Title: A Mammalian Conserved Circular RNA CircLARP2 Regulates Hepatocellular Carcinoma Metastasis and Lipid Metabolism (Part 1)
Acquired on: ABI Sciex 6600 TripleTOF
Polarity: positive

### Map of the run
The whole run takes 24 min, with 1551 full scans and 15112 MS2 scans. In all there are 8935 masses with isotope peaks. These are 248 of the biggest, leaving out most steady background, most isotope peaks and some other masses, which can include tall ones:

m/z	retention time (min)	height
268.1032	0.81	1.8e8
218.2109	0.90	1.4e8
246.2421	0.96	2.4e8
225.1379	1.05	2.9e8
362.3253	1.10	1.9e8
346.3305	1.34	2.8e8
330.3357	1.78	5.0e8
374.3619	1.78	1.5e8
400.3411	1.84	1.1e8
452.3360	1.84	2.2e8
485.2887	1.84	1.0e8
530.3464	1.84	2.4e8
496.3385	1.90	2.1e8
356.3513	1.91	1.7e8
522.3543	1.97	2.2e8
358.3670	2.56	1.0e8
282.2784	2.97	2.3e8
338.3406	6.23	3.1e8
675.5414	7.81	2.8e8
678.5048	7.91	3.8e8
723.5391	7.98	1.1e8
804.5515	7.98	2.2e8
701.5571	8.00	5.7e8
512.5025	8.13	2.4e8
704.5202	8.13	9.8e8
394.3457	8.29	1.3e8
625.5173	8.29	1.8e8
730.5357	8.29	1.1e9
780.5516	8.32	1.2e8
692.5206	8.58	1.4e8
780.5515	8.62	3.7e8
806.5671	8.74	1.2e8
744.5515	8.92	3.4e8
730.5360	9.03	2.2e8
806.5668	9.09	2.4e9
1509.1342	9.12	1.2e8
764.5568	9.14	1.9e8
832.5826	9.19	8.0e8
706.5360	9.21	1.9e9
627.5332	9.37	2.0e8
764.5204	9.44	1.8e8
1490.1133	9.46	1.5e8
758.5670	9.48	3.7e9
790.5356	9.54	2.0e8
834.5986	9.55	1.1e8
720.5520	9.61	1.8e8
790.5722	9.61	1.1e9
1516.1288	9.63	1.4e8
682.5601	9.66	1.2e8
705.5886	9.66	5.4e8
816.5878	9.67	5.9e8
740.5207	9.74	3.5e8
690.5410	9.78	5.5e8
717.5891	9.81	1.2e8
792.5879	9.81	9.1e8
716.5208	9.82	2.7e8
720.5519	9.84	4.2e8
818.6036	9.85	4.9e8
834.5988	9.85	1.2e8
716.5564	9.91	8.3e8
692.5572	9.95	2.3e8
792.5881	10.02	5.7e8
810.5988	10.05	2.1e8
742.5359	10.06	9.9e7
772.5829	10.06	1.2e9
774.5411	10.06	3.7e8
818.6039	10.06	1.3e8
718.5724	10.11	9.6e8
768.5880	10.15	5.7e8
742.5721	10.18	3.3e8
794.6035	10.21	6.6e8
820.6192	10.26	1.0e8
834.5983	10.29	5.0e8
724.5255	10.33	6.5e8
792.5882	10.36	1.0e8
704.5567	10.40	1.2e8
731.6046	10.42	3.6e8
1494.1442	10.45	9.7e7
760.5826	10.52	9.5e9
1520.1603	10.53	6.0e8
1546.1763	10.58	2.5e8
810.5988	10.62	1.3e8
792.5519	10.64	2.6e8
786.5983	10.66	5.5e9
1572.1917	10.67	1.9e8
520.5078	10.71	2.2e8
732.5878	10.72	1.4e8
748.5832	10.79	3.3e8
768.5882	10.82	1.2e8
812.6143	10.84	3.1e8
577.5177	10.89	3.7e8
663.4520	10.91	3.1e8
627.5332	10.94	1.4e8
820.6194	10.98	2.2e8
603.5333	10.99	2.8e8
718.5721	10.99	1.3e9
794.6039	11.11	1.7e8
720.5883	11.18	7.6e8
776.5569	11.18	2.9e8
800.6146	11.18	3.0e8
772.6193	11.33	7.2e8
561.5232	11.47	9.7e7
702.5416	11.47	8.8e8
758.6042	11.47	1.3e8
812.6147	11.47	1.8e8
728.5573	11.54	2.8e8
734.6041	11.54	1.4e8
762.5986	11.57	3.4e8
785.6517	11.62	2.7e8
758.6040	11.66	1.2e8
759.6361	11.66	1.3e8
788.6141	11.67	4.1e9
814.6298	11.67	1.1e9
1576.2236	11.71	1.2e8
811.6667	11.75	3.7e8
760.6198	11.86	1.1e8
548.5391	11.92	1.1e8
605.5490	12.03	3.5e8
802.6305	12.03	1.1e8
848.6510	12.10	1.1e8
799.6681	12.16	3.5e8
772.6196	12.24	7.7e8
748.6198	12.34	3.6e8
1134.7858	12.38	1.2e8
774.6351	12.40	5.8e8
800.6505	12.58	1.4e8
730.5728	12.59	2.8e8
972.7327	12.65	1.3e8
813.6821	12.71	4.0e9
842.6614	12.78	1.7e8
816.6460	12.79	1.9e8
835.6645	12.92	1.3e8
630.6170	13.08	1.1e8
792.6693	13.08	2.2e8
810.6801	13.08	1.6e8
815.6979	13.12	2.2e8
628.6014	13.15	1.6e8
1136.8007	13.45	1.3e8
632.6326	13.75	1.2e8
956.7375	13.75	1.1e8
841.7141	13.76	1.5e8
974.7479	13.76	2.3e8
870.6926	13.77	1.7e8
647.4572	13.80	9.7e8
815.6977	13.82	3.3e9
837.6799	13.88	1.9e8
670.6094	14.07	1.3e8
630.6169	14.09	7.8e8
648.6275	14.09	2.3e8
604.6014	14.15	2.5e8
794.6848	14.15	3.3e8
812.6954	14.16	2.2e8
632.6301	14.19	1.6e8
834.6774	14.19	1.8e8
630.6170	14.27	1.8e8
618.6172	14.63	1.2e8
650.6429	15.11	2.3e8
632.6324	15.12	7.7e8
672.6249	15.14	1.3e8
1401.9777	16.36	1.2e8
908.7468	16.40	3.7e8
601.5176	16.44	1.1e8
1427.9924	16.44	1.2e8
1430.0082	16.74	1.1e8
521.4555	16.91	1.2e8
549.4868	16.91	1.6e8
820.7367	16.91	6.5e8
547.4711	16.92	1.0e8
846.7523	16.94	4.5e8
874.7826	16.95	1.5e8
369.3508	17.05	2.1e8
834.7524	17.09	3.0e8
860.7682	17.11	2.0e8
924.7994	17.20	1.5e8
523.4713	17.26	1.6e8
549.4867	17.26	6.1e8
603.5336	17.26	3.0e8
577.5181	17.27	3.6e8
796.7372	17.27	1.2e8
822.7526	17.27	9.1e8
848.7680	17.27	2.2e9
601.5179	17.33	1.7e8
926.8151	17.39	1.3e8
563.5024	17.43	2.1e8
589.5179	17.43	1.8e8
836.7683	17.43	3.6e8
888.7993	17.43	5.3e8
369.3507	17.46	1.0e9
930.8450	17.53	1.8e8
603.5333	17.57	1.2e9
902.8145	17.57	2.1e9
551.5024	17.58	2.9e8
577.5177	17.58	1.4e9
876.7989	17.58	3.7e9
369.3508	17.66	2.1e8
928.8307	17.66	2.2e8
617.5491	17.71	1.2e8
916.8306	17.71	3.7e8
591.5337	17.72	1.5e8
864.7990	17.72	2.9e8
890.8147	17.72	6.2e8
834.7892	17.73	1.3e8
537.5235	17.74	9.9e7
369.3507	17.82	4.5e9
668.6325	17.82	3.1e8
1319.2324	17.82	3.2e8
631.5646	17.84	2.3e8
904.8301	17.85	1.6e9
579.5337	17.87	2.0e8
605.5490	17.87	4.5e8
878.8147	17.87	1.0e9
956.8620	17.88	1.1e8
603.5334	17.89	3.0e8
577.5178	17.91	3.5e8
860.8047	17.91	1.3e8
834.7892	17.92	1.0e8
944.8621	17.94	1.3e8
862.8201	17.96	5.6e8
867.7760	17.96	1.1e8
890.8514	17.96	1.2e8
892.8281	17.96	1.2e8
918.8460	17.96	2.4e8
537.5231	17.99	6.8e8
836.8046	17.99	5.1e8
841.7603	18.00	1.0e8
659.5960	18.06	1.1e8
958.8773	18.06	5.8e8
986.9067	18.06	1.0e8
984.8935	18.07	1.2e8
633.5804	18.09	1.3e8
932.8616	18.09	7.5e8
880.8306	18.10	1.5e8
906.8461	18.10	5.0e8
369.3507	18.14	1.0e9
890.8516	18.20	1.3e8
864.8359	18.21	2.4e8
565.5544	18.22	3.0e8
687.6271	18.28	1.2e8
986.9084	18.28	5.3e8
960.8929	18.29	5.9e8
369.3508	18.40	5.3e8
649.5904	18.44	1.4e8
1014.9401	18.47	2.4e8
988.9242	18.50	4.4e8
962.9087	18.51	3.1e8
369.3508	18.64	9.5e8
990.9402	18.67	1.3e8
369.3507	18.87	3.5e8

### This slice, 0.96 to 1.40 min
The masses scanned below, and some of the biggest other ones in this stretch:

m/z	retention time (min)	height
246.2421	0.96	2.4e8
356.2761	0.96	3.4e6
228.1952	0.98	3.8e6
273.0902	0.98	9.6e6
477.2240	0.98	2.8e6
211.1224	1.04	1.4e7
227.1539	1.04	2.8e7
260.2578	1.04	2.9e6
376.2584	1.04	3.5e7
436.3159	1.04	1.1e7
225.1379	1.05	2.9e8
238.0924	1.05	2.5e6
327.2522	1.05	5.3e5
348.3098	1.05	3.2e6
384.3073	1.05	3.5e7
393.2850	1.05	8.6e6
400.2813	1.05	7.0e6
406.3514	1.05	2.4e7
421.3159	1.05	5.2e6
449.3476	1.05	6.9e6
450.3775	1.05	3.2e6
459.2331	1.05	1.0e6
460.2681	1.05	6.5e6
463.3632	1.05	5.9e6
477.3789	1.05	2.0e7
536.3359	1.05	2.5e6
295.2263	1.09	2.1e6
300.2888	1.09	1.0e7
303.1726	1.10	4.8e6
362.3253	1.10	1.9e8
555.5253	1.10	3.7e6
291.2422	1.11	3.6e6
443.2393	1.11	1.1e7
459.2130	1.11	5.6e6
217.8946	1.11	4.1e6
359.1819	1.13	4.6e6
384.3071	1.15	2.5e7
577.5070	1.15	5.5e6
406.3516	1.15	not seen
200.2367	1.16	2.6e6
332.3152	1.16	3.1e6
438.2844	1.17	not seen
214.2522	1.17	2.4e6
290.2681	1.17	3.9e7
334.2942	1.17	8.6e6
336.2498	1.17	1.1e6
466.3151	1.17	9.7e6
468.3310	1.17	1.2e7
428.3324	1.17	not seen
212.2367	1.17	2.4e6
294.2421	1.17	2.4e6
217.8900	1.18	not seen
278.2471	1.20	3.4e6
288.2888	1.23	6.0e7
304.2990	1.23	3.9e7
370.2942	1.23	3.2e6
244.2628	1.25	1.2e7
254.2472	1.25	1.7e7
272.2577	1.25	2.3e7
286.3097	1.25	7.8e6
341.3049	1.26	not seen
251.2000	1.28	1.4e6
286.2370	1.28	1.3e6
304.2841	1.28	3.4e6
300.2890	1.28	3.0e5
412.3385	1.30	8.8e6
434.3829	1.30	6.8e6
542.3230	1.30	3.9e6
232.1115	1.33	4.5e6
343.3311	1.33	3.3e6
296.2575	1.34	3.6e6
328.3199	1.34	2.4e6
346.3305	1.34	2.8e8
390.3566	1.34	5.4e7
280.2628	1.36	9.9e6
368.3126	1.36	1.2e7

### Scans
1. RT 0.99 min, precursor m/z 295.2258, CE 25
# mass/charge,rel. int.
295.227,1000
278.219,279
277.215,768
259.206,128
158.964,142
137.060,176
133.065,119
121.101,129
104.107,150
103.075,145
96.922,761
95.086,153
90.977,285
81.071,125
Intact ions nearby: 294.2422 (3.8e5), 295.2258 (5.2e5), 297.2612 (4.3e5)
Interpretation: Composition C18H31O3+; not identified further.

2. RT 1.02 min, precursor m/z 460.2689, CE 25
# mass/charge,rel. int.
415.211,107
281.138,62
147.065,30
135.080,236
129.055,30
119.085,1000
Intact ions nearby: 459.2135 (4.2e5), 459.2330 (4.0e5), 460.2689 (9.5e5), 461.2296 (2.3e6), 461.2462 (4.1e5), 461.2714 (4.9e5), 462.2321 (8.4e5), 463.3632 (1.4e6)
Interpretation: Ranked ion formulas (unconfirmed): C26H38NO6+, score 0.86. Under C26H38NO6+: assigned ions: 415.211 C24H31O6+, 281.138 C15H21O5+, 135.080 C9H11O+, 119.085 C9H11+.

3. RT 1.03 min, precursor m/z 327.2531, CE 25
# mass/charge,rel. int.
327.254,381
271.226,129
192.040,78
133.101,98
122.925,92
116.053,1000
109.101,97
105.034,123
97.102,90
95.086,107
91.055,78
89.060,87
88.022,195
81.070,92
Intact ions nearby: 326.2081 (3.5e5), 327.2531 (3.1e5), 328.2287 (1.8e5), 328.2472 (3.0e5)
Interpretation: By mass alone: 109.101 C8H13+, 97.102 C7H13+, 95.086 C7H11+, 91.055 C7H7+, 89.060 C4H9O2+, 81.070 C6H9+.

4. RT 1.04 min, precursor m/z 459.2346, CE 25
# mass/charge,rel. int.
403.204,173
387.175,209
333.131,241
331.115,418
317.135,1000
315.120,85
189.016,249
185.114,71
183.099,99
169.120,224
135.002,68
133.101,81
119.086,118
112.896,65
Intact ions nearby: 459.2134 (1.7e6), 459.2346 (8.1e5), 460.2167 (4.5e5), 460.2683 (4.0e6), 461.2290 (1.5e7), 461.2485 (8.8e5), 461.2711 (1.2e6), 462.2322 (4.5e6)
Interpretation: Ranked ion formulas (unconfirmed): C24H36NaO7+, score 0.47. By mass alone: 133.101 C10H13+, 119.086 C9H11+. The spectrum may be mixed.

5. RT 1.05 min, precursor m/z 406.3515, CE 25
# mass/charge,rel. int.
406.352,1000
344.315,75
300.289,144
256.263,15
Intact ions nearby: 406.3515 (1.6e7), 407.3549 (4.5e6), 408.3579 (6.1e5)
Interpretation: Tentatively CCCCCCCCCCCCN(CCOCCO)CCOCCOCCO or a related isomer (C22H47NO5, [M+H]+). Class: Organonitrogen compounds.
Peak formulas, by exact mass: m/z 256.263 C16H34NO+; m/z 300.289 C18H38NO2+; m/z 344.315 C20H42NO3+; m/z 406.352 precursor

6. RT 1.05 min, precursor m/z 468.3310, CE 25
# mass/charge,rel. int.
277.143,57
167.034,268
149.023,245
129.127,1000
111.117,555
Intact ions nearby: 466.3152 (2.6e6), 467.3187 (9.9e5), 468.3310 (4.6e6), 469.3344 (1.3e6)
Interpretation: C26H46NO6+; most likely C26H42O6 as [M+NH4]+. No structure assigned.
Peak formulas, by exact mass: m/z 111.117 C8H15+; m/z 129.127 C8H17O+; m/z 149.023 C8H5O3+; m/z 167.034 C8H7O4+
Ranked candidates for C26H42O6 [M+NH4]+: 15% O=C(OCCCCCCCCO)c1ccc(C(=O)OCCCCCCCCCCO)cc1 (in silico); 3% O=C(OCCCCCCCCO)c1ccccc1C(=O)OCCCCCCCCCCO (in silico); 82% not listed

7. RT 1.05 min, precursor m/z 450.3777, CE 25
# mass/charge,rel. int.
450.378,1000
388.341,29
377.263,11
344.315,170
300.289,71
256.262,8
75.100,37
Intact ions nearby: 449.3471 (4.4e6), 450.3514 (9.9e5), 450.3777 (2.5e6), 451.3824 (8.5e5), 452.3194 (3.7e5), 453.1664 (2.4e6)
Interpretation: Ranked ion formulas (unconfirmed): C24H52NO6+, score 0.48.

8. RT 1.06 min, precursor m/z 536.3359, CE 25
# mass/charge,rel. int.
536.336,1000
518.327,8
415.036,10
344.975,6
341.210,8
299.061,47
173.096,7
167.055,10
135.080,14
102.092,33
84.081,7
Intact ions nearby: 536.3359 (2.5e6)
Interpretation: Mass differences fit H2O to 518.327. By mass alone: 135.080 C9H11O+, 102.092 C5H12NO+, 84.081 C5H10N+. Commonly read as 84.081 (lysine or pipecolate immonium), though other structures fit.

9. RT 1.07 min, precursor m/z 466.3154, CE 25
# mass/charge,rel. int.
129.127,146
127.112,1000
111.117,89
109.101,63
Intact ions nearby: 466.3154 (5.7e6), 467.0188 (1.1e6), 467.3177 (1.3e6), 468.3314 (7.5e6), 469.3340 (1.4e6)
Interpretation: Composition C26H44NO6+; not identified further.
Peak formulas, by exact mass: m/z 109.101 C8H13+; m/z 111.117 C8H15+; m/z 127.112 C8H15O+; m/z 129.127 C8H17O+

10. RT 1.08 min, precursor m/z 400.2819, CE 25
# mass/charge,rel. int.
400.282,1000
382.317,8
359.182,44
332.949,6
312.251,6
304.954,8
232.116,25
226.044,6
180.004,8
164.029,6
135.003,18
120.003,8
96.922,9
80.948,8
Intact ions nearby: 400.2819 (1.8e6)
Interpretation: Ion formula probably C20H43KNO4+. This ion alone may not settle the call.

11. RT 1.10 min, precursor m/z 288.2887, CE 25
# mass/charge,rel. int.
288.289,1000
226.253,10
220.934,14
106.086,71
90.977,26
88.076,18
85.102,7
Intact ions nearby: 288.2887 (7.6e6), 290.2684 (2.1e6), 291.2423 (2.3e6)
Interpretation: Composition C17H38NO2+; not identified further.
Peak formulas, by exact mass: m/z 85.102 C6H13+; m/z 226.253 C15H32N+; m/z 288.289 precursor

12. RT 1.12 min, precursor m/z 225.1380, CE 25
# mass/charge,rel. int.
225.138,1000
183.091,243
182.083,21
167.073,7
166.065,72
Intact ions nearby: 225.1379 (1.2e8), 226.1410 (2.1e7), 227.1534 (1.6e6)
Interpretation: C15H17N2+; most likely C15H16N2 as [M+H]+. No structure assigned.
Peak formulas, by exact mass: m/z 166.065 C12H8N+; m/z 183.091 C12H11N2+; m/z 225.138 precursor

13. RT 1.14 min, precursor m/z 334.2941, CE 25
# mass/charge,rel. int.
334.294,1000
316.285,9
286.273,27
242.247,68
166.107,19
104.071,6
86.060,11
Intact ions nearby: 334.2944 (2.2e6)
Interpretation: C18H40NO4+; most likely C18H39NO4 as [M+H]+. No structure assigned. Class: Organonitrogen compounds.
Peak formulas, by exact mass: m/z 86.060 C4H8NO+; m/z 104.071 C4H10NO2+; m/z 166.107 C6H16NO4+; m/z 242.247 C15H32NO+; m/z 286.273 C17H36NO2+; m/z 316.285 C18H38NO3+; m/z 334.294 precursor
Ranked candidates for C18H39NO4 [M+H]+: 12% CCCCCCCCCCCC[N+]([O-])(CCO)CCOCCO (in silico); 11% 3-[2,3-dihydroxypropyl(dodecyl)amino]propane-1,2-diol, CCCCCCCCCCCCN(CC(O)CO)CC(O)CO; 77% not listed

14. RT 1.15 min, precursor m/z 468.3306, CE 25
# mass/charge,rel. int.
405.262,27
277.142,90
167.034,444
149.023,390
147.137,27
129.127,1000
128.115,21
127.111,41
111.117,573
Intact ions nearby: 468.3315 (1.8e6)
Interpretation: C26H46NO6+; most likely C26H42O6 as [M+NH4]+. No structure assigned. Class: Benzene and substituted derivatives.
Peak formulas, by exact mass: m/z 111.117 C8H15+; m/z 127.111 C8H15O+; m/z 129.127 C8H17O+; m/z 149.023 C8H5O3+; m/z 167.034 C8H7O4+
Ranked candidates for C26H42O6 [M+NH4]+: 15% O=C(OCCCCCCCCO)c1ccc(C(=O)OCCCCCCCCCCO)cc1 (in silico); 3% O=C(OCCCCCCCCO)c1ccccc1C(=O)OCCCCCCCCCCO (in silico); 82% not listed

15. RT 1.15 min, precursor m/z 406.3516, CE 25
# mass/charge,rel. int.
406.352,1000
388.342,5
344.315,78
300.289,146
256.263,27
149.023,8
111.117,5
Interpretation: C22H48NO5+; most likely C22H47NO5 as [M+H]+. No structure assigned.
Peak formulas, by exact mass: m/z 256.263 C16H34NO+; m/z 300.289 C18H38NO2+; m/z 344.315 C20H42NO3+; m/z 406.352 precursor
Ranked candidates for C22H47NO5 [M+H]+: 48% CCCCCCCCCCCCN(CCOCCO)CCOCCOCCO; 52% not listed

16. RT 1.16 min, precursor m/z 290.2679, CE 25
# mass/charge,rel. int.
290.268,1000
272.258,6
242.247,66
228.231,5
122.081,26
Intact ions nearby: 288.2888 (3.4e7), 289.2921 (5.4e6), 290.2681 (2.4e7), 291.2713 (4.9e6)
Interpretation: Composition C16H36NO3+; not identified further.
Peak formulas, by exact mass: m/z 122.081 C4H12NO3+; m/z 228.231 C14H30NO+; m/z 242.247 C15H32NO+; m/z 272.258 C16H34NO2+; m/z 290.268 precursor

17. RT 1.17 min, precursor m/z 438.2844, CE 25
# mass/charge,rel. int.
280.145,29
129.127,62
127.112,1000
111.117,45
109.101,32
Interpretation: C24H40NO6+; most likely C24H36O6 as [M+NH4]+. No structure assigned.
Peak formulas, by exact mass: m/z 111.117 C8H15+; m/z 127.112 C8H15O+; m/z 129.127 C8H17O+

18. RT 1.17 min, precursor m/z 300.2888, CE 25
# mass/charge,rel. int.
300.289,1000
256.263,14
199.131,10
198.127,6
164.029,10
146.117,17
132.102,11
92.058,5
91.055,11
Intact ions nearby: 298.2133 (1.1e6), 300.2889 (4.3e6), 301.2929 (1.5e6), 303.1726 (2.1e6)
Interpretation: Ion formula probably C18H38NO2+.

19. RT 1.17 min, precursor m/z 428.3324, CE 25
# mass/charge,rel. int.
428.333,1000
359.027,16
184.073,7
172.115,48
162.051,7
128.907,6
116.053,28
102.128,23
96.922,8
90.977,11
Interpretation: Ion formula probably C22H47NNaO5+. This ion alone may not settle the call.

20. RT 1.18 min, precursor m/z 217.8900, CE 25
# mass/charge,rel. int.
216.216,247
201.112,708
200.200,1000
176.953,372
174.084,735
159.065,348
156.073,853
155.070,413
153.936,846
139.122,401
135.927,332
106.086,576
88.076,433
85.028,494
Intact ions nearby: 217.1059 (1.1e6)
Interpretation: No annotation.

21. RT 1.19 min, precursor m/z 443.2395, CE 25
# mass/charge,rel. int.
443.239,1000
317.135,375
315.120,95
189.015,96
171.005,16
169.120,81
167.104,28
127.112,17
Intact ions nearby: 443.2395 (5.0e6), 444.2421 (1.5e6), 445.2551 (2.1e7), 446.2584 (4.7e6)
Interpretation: C24H36NaO6+; most likely C24H36O6 as [M+Na]+. No structure assigned.
Peak formulas, by exact mass: m/z 127.112 C8H15O+; m/z 167.104 C8H16NaO2+; m/z 169.120 C8H18NaO2+; m/z 189.015 C8H6NaO4+; m/z 315.120 C16H20NaO5+; m/z 317.135 C16H22NaO5+; m/z 443.239 precursor

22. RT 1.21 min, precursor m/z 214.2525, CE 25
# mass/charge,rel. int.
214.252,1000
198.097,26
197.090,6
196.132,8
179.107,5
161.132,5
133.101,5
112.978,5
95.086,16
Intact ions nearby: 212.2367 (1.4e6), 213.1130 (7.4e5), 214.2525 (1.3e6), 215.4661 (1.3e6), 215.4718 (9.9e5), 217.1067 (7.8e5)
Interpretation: Not annotated.

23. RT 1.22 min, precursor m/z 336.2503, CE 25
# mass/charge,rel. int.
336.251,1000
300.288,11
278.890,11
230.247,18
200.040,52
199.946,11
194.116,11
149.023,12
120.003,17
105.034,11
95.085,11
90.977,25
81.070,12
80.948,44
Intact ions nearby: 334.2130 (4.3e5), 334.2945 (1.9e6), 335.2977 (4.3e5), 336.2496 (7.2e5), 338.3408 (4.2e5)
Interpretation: By mass alone: 95.085 C7H11+, 81.070 C6H9+.

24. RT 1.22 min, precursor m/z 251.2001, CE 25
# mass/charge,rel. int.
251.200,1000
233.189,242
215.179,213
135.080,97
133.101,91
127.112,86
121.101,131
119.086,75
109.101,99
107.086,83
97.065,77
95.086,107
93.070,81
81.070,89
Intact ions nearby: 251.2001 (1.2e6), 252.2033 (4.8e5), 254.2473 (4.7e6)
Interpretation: Composition C16H27O2+; not identified further.
Peak formulas, by exact mass: m/z 81.070 C6H9+; m/z 93.070 C7H9+; m/z 95.086 C7H11+; m/z 97.065 C6H9O+; m/z 107.086 C8H11+; m/z 109.101 C8H13+; m/z 119.086 C9H11+; m/z 121.101 C9H13+; m/z 127.112 C8H15O+; m/z 133.101 C10H13+; m/z 135.080 C9H11O+; m/z 215.179 C16H23+; m/z 233.189 C16H25O+; m/z 251.200 precursor

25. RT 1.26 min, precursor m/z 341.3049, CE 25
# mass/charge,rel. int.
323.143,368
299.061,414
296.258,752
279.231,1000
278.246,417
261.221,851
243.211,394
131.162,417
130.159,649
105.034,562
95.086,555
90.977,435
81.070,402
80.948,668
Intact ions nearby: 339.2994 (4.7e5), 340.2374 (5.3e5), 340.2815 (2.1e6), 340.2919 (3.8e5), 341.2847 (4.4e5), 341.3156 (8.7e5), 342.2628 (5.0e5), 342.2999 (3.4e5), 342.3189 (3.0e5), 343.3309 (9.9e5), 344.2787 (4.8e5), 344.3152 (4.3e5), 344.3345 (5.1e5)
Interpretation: By mass alone: 130.159 C8H20N+, 95.086 C7H11+, 81.070 C6H9+.

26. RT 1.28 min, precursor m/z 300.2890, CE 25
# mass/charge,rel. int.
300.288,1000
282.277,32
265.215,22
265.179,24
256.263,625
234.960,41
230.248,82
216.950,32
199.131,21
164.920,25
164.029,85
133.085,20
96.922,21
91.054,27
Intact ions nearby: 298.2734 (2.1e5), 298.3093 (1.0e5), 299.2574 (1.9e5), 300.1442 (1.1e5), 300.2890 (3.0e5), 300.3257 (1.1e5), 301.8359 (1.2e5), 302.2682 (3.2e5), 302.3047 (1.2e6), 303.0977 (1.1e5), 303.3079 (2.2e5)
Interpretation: Ion formula probably C18H38NO2+.
Peak formulas, by exact mass: m/z 91.054 C7H7+; m/z 230.248 C14H32NO+; m/z 256.263 C16H34NO+; m/z 300.288 precursor

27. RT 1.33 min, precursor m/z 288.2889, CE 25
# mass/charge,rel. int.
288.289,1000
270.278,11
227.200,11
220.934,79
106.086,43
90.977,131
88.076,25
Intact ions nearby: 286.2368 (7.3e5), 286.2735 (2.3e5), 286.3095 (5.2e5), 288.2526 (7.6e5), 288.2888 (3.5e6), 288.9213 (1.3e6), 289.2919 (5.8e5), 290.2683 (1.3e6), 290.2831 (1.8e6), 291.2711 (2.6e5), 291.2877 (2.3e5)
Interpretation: Ion formula probably C17H38NO2+.

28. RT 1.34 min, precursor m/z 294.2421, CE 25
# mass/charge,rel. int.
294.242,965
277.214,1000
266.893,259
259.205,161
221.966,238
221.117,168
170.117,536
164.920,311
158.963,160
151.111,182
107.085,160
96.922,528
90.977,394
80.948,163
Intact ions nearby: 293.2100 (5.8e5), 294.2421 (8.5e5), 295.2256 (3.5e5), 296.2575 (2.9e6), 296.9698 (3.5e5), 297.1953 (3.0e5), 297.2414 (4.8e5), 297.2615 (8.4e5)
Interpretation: Composition C18H32NO2+; not identified further. This scan alone may not settle the call.

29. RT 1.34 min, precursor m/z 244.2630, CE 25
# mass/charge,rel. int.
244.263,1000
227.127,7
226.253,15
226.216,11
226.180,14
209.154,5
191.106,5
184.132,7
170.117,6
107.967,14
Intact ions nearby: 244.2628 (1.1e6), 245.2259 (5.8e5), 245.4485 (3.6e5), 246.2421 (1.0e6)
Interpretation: Ion formula probably C15H34NO+.

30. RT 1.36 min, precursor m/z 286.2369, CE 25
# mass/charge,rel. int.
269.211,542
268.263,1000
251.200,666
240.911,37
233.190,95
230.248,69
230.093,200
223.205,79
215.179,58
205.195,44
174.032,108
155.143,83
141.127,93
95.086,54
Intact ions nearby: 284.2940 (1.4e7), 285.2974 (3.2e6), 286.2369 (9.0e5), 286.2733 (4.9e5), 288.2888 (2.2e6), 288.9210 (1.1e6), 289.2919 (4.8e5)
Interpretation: Ion formula probably C16H32NO3+.

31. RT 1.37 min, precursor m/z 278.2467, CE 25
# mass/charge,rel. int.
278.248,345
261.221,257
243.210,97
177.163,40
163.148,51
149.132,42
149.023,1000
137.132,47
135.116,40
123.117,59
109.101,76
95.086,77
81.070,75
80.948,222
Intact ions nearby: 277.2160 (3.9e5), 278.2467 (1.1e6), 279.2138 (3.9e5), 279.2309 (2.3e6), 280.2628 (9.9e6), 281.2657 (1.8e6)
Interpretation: Ion formula probably C18H32NO+. Some main peaks are unassigned, so the spectrum may be mixed.

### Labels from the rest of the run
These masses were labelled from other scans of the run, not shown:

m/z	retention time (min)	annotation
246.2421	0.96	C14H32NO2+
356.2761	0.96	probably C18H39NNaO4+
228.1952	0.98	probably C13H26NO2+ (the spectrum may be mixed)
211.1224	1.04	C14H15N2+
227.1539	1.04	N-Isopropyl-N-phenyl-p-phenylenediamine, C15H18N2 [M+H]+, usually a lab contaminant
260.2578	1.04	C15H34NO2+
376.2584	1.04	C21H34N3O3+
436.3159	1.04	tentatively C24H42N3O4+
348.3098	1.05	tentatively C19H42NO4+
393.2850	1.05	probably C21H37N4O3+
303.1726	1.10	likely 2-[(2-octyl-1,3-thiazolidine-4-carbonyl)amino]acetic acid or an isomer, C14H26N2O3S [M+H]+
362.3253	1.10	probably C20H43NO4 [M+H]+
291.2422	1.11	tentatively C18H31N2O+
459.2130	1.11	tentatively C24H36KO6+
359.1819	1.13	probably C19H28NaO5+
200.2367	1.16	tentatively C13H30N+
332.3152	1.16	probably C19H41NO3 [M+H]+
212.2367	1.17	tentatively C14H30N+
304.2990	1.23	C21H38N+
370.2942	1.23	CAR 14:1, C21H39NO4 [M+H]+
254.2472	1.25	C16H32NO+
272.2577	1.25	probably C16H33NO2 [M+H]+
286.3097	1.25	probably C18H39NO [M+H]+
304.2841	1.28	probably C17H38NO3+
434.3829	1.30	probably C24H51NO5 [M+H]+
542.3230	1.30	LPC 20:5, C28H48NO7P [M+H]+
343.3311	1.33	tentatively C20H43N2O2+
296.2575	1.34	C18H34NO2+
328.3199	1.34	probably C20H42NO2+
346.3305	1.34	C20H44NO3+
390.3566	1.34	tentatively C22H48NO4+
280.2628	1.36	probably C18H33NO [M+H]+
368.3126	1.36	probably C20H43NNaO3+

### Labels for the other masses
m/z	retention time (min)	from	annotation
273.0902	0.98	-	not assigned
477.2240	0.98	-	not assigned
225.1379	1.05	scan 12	probably C15H16N2 [M+H]+
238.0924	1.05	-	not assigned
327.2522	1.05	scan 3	not assigned
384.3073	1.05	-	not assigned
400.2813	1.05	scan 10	tentatively C20H43KNO4+
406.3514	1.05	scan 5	tentatively CCCCCCCCCCCCN(CCOCCO)CCOCCOCCO or an isomer, C22H47NO5 [M+H]+, usually a lab contaminant
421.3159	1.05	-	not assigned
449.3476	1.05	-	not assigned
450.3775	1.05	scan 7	not assigned
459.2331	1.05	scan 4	not assigned
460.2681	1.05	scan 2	not assigned
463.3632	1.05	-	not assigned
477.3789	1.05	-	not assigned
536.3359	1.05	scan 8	not assigned
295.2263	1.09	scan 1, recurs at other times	probably C18H31O3+ (perhaps background, or a peak's tail)
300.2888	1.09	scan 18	tentatively C18H38NO2+
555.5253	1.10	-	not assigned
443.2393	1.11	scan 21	probably C24H36O6 [M+Na]+
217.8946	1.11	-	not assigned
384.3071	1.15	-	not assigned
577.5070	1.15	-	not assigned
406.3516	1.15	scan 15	probably C22H47NO5 [M+H]+ (not in the survey scan, so doubtful)
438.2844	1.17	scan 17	probably C24H36O6 [M+NH4]+ (not in the survey scan, so doubtful)
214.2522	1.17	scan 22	not assigned
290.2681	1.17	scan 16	C16H36NO3+
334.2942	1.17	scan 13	probably C18H39NO4 [M+H]+
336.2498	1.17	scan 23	not assigned
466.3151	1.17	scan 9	C26H44NO6+
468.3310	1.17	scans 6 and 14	probably C26H42O6 [M+NH4]+
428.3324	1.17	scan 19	tentatively C22H47NNaO5+ (not in the survey scan, so doubtful)
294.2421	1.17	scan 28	probably C18H32NO2+
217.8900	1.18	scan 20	not assigned
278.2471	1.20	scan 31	tentatively C18H32NO+ (the spectrum may be mixed)
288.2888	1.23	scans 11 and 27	C17H38NO2+
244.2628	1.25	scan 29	tentatively C15H34NO+
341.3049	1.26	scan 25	not assigned
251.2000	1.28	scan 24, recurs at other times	C16H27O2+ (perhaps background, or a peak's tail)
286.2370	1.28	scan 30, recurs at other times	tentatively C16H32NO3+ (perhaps background, or a peak's tail)
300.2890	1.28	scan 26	tentatively C18H38NO2+
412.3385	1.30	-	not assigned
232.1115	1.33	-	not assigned